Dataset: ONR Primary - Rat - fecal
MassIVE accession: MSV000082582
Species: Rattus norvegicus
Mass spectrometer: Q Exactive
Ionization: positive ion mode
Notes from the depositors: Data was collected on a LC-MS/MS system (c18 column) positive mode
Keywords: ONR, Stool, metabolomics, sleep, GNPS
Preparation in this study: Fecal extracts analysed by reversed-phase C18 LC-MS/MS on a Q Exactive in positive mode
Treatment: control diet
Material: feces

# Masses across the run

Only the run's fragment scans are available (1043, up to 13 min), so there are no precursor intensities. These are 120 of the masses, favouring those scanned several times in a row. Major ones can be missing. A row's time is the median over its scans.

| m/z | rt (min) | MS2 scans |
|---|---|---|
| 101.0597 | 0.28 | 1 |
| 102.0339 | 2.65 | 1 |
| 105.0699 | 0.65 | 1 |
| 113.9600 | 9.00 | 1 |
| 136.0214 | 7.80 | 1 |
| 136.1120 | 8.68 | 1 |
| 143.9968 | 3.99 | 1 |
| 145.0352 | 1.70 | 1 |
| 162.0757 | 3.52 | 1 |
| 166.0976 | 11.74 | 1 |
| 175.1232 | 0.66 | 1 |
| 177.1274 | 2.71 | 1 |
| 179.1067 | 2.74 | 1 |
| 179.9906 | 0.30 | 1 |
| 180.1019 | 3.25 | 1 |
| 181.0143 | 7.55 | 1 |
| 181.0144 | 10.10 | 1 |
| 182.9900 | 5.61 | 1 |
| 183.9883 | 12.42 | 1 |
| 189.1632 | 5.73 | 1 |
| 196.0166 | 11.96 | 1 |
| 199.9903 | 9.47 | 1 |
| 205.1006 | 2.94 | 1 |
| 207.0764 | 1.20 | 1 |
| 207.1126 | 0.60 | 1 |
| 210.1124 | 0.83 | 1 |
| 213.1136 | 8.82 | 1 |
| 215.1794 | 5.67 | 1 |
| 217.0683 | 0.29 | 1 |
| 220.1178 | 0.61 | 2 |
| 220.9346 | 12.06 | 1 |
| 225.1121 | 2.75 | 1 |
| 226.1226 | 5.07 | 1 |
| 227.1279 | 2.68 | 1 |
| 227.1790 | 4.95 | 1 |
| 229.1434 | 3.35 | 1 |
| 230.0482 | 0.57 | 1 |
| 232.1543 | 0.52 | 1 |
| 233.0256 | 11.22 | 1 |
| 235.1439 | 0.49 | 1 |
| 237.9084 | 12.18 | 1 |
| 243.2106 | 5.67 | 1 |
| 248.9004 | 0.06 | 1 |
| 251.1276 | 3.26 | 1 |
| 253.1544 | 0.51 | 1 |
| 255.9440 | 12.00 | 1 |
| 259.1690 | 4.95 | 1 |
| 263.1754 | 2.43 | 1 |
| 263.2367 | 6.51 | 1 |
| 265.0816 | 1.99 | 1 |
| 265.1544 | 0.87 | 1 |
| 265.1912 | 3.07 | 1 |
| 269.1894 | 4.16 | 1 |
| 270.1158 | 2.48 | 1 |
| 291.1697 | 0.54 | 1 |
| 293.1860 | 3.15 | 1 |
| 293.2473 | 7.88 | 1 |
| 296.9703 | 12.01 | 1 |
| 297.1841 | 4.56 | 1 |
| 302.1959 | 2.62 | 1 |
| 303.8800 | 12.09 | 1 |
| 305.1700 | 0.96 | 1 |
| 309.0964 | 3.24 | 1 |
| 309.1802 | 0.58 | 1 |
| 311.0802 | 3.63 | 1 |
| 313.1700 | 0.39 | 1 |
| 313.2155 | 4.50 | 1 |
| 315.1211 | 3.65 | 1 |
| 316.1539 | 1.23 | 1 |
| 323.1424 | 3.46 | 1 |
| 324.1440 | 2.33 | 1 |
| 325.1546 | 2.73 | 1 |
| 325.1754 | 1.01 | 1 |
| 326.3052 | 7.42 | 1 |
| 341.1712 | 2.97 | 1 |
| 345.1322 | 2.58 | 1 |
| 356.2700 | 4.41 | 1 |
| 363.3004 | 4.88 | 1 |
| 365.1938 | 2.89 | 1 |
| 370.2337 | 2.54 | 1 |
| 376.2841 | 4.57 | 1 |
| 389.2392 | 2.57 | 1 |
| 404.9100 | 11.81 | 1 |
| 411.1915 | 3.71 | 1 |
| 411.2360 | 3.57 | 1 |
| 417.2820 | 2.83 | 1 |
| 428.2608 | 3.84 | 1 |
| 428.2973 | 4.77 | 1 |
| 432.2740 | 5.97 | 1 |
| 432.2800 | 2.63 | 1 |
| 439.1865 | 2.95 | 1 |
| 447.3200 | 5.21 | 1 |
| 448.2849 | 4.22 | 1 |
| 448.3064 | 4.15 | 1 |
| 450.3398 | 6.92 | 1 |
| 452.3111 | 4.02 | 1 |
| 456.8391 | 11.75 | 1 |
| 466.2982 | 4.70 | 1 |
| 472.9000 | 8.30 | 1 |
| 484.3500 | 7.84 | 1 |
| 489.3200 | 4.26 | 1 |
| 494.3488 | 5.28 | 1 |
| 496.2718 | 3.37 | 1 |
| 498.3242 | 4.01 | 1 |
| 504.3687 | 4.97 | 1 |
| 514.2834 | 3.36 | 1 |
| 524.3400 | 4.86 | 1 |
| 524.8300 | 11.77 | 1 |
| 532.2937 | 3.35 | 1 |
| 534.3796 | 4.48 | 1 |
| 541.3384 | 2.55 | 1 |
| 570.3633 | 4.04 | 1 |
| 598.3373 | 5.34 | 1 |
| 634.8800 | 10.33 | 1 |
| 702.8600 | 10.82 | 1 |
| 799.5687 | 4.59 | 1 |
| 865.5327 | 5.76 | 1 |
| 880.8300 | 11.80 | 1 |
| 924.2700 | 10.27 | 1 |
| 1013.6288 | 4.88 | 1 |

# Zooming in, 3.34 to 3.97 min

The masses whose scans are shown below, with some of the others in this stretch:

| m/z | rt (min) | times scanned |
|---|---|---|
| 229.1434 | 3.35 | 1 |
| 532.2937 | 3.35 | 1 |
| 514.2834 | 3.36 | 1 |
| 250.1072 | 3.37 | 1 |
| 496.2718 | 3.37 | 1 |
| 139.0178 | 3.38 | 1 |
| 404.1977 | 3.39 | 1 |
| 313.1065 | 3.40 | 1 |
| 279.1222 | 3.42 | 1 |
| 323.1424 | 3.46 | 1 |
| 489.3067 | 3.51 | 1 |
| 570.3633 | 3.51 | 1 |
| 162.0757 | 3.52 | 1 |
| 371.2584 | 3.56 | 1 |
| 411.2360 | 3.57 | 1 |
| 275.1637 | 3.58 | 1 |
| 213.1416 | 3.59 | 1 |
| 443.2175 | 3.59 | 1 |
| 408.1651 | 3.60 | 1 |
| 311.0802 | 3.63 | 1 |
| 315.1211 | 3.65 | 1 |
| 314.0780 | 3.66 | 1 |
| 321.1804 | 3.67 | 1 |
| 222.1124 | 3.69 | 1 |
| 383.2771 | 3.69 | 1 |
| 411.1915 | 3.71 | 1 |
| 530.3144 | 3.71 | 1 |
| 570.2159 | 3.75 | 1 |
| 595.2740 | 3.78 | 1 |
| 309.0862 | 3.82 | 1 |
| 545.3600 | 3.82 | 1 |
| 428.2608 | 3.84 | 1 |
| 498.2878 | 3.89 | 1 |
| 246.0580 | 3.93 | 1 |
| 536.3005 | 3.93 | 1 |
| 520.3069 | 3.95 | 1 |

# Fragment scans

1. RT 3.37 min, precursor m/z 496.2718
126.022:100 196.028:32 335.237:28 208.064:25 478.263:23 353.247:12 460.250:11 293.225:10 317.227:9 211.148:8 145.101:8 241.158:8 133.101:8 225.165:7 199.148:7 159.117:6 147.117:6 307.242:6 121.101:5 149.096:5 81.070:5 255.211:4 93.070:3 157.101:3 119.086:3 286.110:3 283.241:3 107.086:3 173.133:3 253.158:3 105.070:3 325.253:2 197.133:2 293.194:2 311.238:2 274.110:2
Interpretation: Composition C26H42NO6S+; not identified further. (p = 0.99). Class: Steroids and steroid derivatives.
Assigned peaks:
- 478.263 C26H40NO5S+ (loss of H2O)
- 353.247 C24H33O2+
- 335.237 C24H31O+
- 317.227 C24H29+
- 307.242 C23H31+
- 241.158 C17H21O+
- 225.165 C17H21+
- 211.148 C16H19+
- 208.064 C7H14NO4S+
- 199.148 C15H19+
- 196.028 C5H10NO5S+
- 159.117 C12H15+
- 149.096 C10H13O+
- 147.117 C11H15+
- 145.101 C11H13+
- 133.101 C10H13+
- 126.022 C2H8NO3S+
- 121.101 C9H13+
- 81.070 C6H9+

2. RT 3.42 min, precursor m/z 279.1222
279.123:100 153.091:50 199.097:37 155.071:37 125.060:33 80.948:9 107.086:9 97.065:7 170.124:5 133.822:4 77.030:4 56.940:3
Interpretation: Ion formula probably C15H19O5+. (p = 0.83).
Assigned peaks:
- 279.123 C15H19O5+ precursor
- 199.097 C10H15O4+ (loss of C5H4O)
- 155.071 C8H11O3+
- 153.091 C9H13O2+
- 125.060 C7H9O2+
- 107.086 C8H11+
- 97.065 C6H9O+

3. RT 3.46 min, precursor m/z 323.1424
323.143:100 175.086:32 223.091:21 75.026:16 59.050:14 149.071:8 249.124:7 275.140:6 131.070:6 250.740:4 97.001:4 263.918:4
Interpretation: Ion formula probably C16H23N2O3S+. (p = 0.60).
Assigned peaks:
- 323.143 C16H23N2O3S+ precursor
- 275.140 C15H19N2O3+ (loss of CH4S)
- 249.124 C13H17N2O3+ (loss of C3H6S)
- 223.091 C11H15N2OS+
- 175.086 C10H11N2O+
- 149.071 C8H9N2O+
- 131.070 C6H11O3+
- 75.026 C3H7S+
- 59.050 C3H7O+

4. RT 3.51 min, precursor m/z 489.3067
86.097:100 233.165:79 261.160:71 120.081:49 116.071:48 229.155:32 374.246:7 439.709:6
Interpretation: Likely formula C26H40N4O5 ([M+H]+, ion C26H41N4O5+). (p = 0.99). Class: Polypeptides.
Assigned peaks:
- 261.160 C15H21N2O2+
- 233.165 C14H21N2O+
- 229.155 C11H21N2O3+
- 120.081 C8H10N+
- 116.071 C5H10NO2+
- 86.097 C5H12N+
Ranked candidates for C26H40N4O5 [M+H]+:
- CCC(C)C(N)C(=O)NC(Cc1ccccc1)C(=O)NC(C(=O)N1CCCC1C(=O)O)C(C)CC (in silico) 9%
- CCC(C)C(N)C(=O)NC(Cc1ccccc1)C(=O)NC(CC(C)C)C(=O)N1CCCC1C(=O)O (in silico) 3%
- CCC(C)C(NC(=O)C(Cc1ccccc1)NC(=O)C(N)CC(C)C)C(=O)N1CCCC1C(=O)O (in silico) 3%
- something else 85%

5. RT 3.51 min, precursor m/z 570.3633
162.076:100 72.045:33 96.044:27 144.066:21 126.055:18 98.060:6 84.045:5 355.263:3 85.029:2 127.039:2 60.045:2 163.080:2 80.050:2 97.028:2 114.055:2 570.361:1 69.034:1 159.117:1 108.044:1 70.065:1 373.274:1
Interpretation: Likely formula C30H51NO9 ([M+H]+, ion C30H52NO9+). (p = 0.96). Class: Steroids and steroid derivatives.
Assigned peaks:
- 570.361 C30H52NO9+ precursor
- 162.076 C6H12NO4+
- 144.066 C6H10NO3+
- 126.055 C6H8NO2+
- 98.060 C5H8NO+
- 96.044 C5H6NO+
- 84.045 C4H6NO+
- 72.045 C3H6NO+

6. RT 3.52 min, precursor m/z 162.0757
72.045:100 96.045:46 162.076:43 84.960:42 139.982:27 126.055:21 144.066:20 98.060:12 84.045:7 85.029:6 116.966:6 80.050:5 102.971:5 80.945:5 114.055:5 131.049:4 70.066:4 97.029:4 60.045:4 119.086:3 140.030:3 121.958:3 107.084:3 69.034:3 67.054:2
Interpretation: Composition C6H12NO4+; not identified further. (p = 0.99).
Assigned peaks:
- 162.076 C6H12NO4+ precursor
- 144.066 C6H10NO3+ (loss of H2O)
- 126.055 C6H8NO2+ (loss of 2 H2O)
- 114.055 C5H8NO2+ (loss of CH4O2)
- 98.060 C5H8NO+ (loss of CH2O2 + H2O)
- 97.029 C5H5O2+
- 96.045 C5H6NO+
- 85.029 C4H5O2+ (loss of C2H7NO2)
- 84.045 C4H6NO+ (loss of C2H6O3)
- 80.050 C5H6N+
- 72.045 C3H6NO+ (loss of C3H6O3)
- 70.066 C4H8N+ (loss of C2H4O4)
- 60.045 C2H6NO+

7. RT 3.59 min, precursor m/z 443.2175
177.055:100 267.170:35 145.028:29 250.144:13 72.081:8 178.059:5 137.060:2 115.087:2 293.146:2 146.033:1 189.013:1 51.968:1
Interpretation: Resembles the [M+H]+ spectrum of Diferuloyl putrescine (COc1cc(C=CC(=O)NCCCCNC(=O)C=Cc2ccc(O)c(OC)c2)ccc1O, m/z 441.2020); the precursor differs by +H2. Formula C24H30N2O6, [M+H]+. Probably two more hydrogens (a reduced form); the site is not known. The scaffold is a hypothesis.
Assigned peaks:
- 267.170 C14H23N2O3+
- 250.144 C14H20NO3+
- 177.055 C10H9O3+
- 145.028 C9H5O2+
- 115.087 C5H11N2O+

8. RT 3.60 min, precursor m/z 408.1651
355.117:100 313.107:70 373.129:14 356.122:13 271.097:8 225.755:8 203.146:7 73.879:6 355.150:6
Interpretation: Likely formula C20H22O8 ([M+NH4]+, ion C20H26NO8+). (p = 0.94).
Assigned peaks:
- 373.129 C20H21O7+ (loss of H2O + NH3)
- 355.117 C20H19O6+ (loss of 2 H2O + NH3)
- 313.107 C18H17O5+
- 271.097 C16H15O4+
Ranked candidates for C20H22O8 [M+NH4]+:
- COc1cc(CCC(=O)O)cc(-c2cc(CCC(=O)O)cc(OC)c2O)c1O 19%
- something else 81%

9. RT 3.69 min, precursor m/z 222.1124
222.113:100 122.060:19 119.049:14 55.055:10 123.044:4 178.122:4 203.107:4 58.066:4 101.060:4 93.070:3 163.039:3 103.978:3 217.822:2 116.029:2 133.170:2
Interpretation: Composition C12H16NO3+; not identified further. (p = 0.98).
Assigned peaks:
- 222.113 C12H16NO3+ precursor
- 178.122 C11H16NO+ (loss of CO2)
- 163.039 C9H7O3+ (loss of C3H9N)
- 123.044 C7H7O2+ (loss of C5H9NO)
- 122.060 C7H8NO+
- 119.049 C8H7O+
- 101.060 C5H9O2+
- 93.070 C7H9+
- 58.066 C3H8N+
- 55.055 C4H7+
Ranked candidates for C12H16NO3 [M]+:
- CC(=O)c1ccc[n+](CCCCC(=O)O)c1 (in silico) 20%
- something else 80%

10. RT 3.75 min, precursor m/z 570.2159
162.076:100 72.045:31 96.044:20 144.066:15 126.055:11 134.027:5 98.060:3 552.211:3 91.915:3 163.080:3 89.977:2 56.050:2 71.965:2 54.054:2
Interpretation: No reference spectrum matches. Ranked ion formulas (unconfirmed): C30H36NO8S+, score 0.60. The first would be C30H35NO8S as [M+H]+. Under C30H36NO8S+: peaks explained: 162.076 C6H12NO4+, 144.066 C6H10NO3+, 134.027 C4H8NO2S+, 126.055 C6H8NO2+, 96.044 C5H6NO+, 72.045 C3H6NO+.

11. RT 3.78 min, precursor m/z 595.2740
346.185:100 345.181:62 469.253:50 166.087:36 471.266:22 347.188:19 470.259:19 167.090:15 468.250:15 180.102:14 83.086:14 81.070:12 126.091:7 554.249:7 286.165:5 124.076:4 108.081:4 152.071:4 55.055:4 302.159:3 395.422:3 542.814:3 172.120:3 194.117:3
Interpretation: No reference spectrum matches. Formula: undetermined. By mass alone: 166.087 C9H12NO2+, 126.091 C7H12NO+, 83.086 C6H11+, 81.070 C6H9+.

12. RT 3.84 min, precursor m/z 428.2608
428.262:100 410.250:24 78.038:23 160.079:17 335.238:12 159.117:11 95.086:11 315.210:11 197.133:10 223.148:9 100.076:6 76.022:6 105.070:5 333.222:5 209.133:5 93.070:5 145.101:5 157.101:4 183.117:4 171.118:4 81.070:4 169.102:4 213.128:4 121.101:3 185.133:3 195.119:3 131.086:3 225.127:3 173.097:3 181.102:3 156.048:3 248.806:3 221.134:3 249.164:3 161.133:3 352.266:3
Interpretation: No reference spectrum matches. Ranked ion formulas (unconfirmed): C26H38NO2S+, score 0.25. Precursor loses H2O to 410.250. By mass alone: 171.118 C13H15+, 169.102 C13H13+, 161.133 C12H17+, 159.117 C12H15+, 157.101 C12H13+, 145.101 C11H13+, 131.086 C10H11+, 121.101 C9H13+, 105.070 C8H9+, 100.076 C5H10NO+, 95.086 C7H11+, 93.070 C7H9+, 81.070 C6H9+.

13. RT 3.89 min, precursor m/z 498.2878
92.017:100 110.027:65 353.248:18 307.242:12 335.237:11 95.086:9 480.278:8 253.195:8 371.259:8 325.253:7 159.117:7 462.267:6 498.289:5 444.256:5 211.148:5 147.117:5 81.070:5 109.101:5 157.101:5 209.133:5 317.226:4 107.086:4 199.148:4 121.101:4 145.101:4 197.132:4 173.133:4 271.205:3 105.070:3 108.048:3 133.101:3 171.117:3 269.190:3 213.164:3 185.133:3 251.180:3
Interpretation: Ion formula probably C26H44NO6S+. (p = 0.88). Class: Steroids and steroid derivatives.
Assigned peaks:
- 498.289 C26H44NO6S+ precursor
- 480.278 C26H42NO5S+ (loss of H2O)
- 462.267 C26H40NO4S+ (loss of 2 H2O)
- 444.256 C26H38NO3S+ (loss of 3 H2O)
- 371.259 C24H35O3+
- 353.248 C24H33O2+
- 335.237 C24H31O+
- 325.253 C23H33O+
- 317.226 C24H29+
- 307.242 C23H31+
- 253.195 C19H25+
- 211.148 C16H19+
- 209.133 C16H17+
- 199.148 C15H19+
- 159.117 C12H15+
- 157.101 C12H13+
- 147.117 C11H15+
- 110.027 C2H8NO2S+
- 109.101 C8H13+
- 107.086 C8H11+
- 95.086 C7H11+
- 92.017 C2H6NOS+
- 81.070 C6H9+

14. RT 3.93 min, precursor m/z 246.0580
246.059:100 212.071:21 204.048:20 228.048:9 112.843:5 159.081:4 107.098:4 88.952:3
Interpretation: Likely formula C13H11NO2S ([M+H]+, ion C13H12NO2S+). (p = 0.91).
Assigned peaks:
- 246.059 C13H12NO2S+ precursor
- 228.048 C13H10NOS+ (loss of H2O)
- 212.071 C13H10NO2+ (loss of H2S)
- 204.048 C11H10NOS+ (loss of C2H2O)
- 159.081 C11H11O+ (loss of C2HNOS)

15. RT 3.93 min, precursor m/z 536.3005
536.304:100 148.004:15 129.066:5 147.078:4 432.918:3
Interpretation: Ion formula probably C27H47NNaO6S+. (p = 0.82).
Assigned peaks:
- 536.304 C27H47NNaO6S+ precursor
- 148.004 C2H7NNaO3S+
- 147.078 C8H12NaO+
Ranked candidates for C27H47NO6S [M+Na]+:
- COC1CCC2(C)C(C1)CC(O)C1C2CCC2(C)C(C(C)CCC(=O)NCCS(=O)(=O)O)CCC12 7%
- CC(CCCC(=O)NCCS(=O)(=O)O)C1CCC2C3C(O)CC4CC(O)CCC4(C)C3CCC12C (in silico) 6%
- CC(CCCC(=O)NCCS(=O)(=O)O)C1CCC2C1C(C)CC1C2C(O)CC2CC(O)CCC21C 6%
- something else 81%

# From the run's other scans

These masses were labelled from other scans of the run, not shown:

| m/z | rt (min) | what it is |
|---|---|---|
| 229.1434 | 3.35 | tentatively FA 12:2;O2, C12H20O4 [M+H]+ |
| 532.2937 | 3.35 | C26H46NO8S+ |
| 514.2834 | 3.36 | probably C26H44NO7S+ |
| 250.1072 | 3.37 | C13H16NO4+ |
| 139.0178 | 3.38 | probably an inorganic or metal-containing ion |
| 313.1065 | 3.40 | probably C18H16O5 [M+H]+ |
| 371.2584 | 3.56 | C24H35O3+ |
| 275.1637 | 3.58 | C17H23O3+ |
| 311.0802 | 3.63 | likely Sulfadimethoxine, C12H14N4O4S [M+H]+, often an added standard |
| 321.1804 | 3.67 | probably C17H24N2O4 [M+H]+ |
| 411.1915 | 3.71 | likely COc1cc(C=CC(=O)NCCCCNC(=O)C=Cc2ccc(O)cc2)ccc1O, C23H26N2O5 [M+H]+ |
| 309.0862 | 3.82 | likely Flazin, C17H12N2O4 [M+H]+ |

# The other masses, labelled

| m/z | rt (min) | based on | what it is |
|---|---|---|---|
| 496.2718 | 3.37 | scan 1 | C26H42NO6S+ |
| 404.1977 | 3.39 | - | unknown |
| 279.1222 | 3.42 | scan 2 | tentatively C15H19O5+ |
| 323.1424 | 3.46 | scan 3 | tentatively C16H23N2O3S+ |
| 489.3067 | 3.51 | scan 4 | probably C26H40N4O5 [M+H]+ |
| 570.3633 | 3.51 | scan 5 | probably C30H51NO9 [M+H]+ |
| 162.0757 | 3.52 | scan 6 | C6H12NO4+ |
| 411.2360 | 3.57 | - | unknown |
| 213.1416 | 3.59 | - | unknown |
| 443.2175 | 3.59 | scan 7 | probably C24H30N2O6 [M+H]+ |
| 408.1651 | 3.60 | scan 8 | probably C20H22O8 [M+NH4]+ |
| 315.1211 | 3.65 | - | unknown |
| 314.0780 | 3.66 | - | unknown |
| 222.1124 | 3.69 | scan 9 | C12H16NO3+ |
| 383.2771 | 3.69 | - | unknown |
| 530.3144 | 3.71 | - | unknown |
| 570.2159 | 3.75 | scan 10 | unknown |
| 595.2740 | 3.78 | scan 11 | unknown |
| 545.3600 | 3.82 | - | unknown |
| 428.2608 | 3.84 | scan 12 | unknown |
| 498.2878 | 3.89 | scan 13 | tentatively C26H44NO6S+ |
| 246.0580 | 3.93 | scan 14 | probably C13H11NO2S [M+H]+ |
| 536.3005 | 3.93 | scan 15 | tentatively C27H47NNaO6S+ |
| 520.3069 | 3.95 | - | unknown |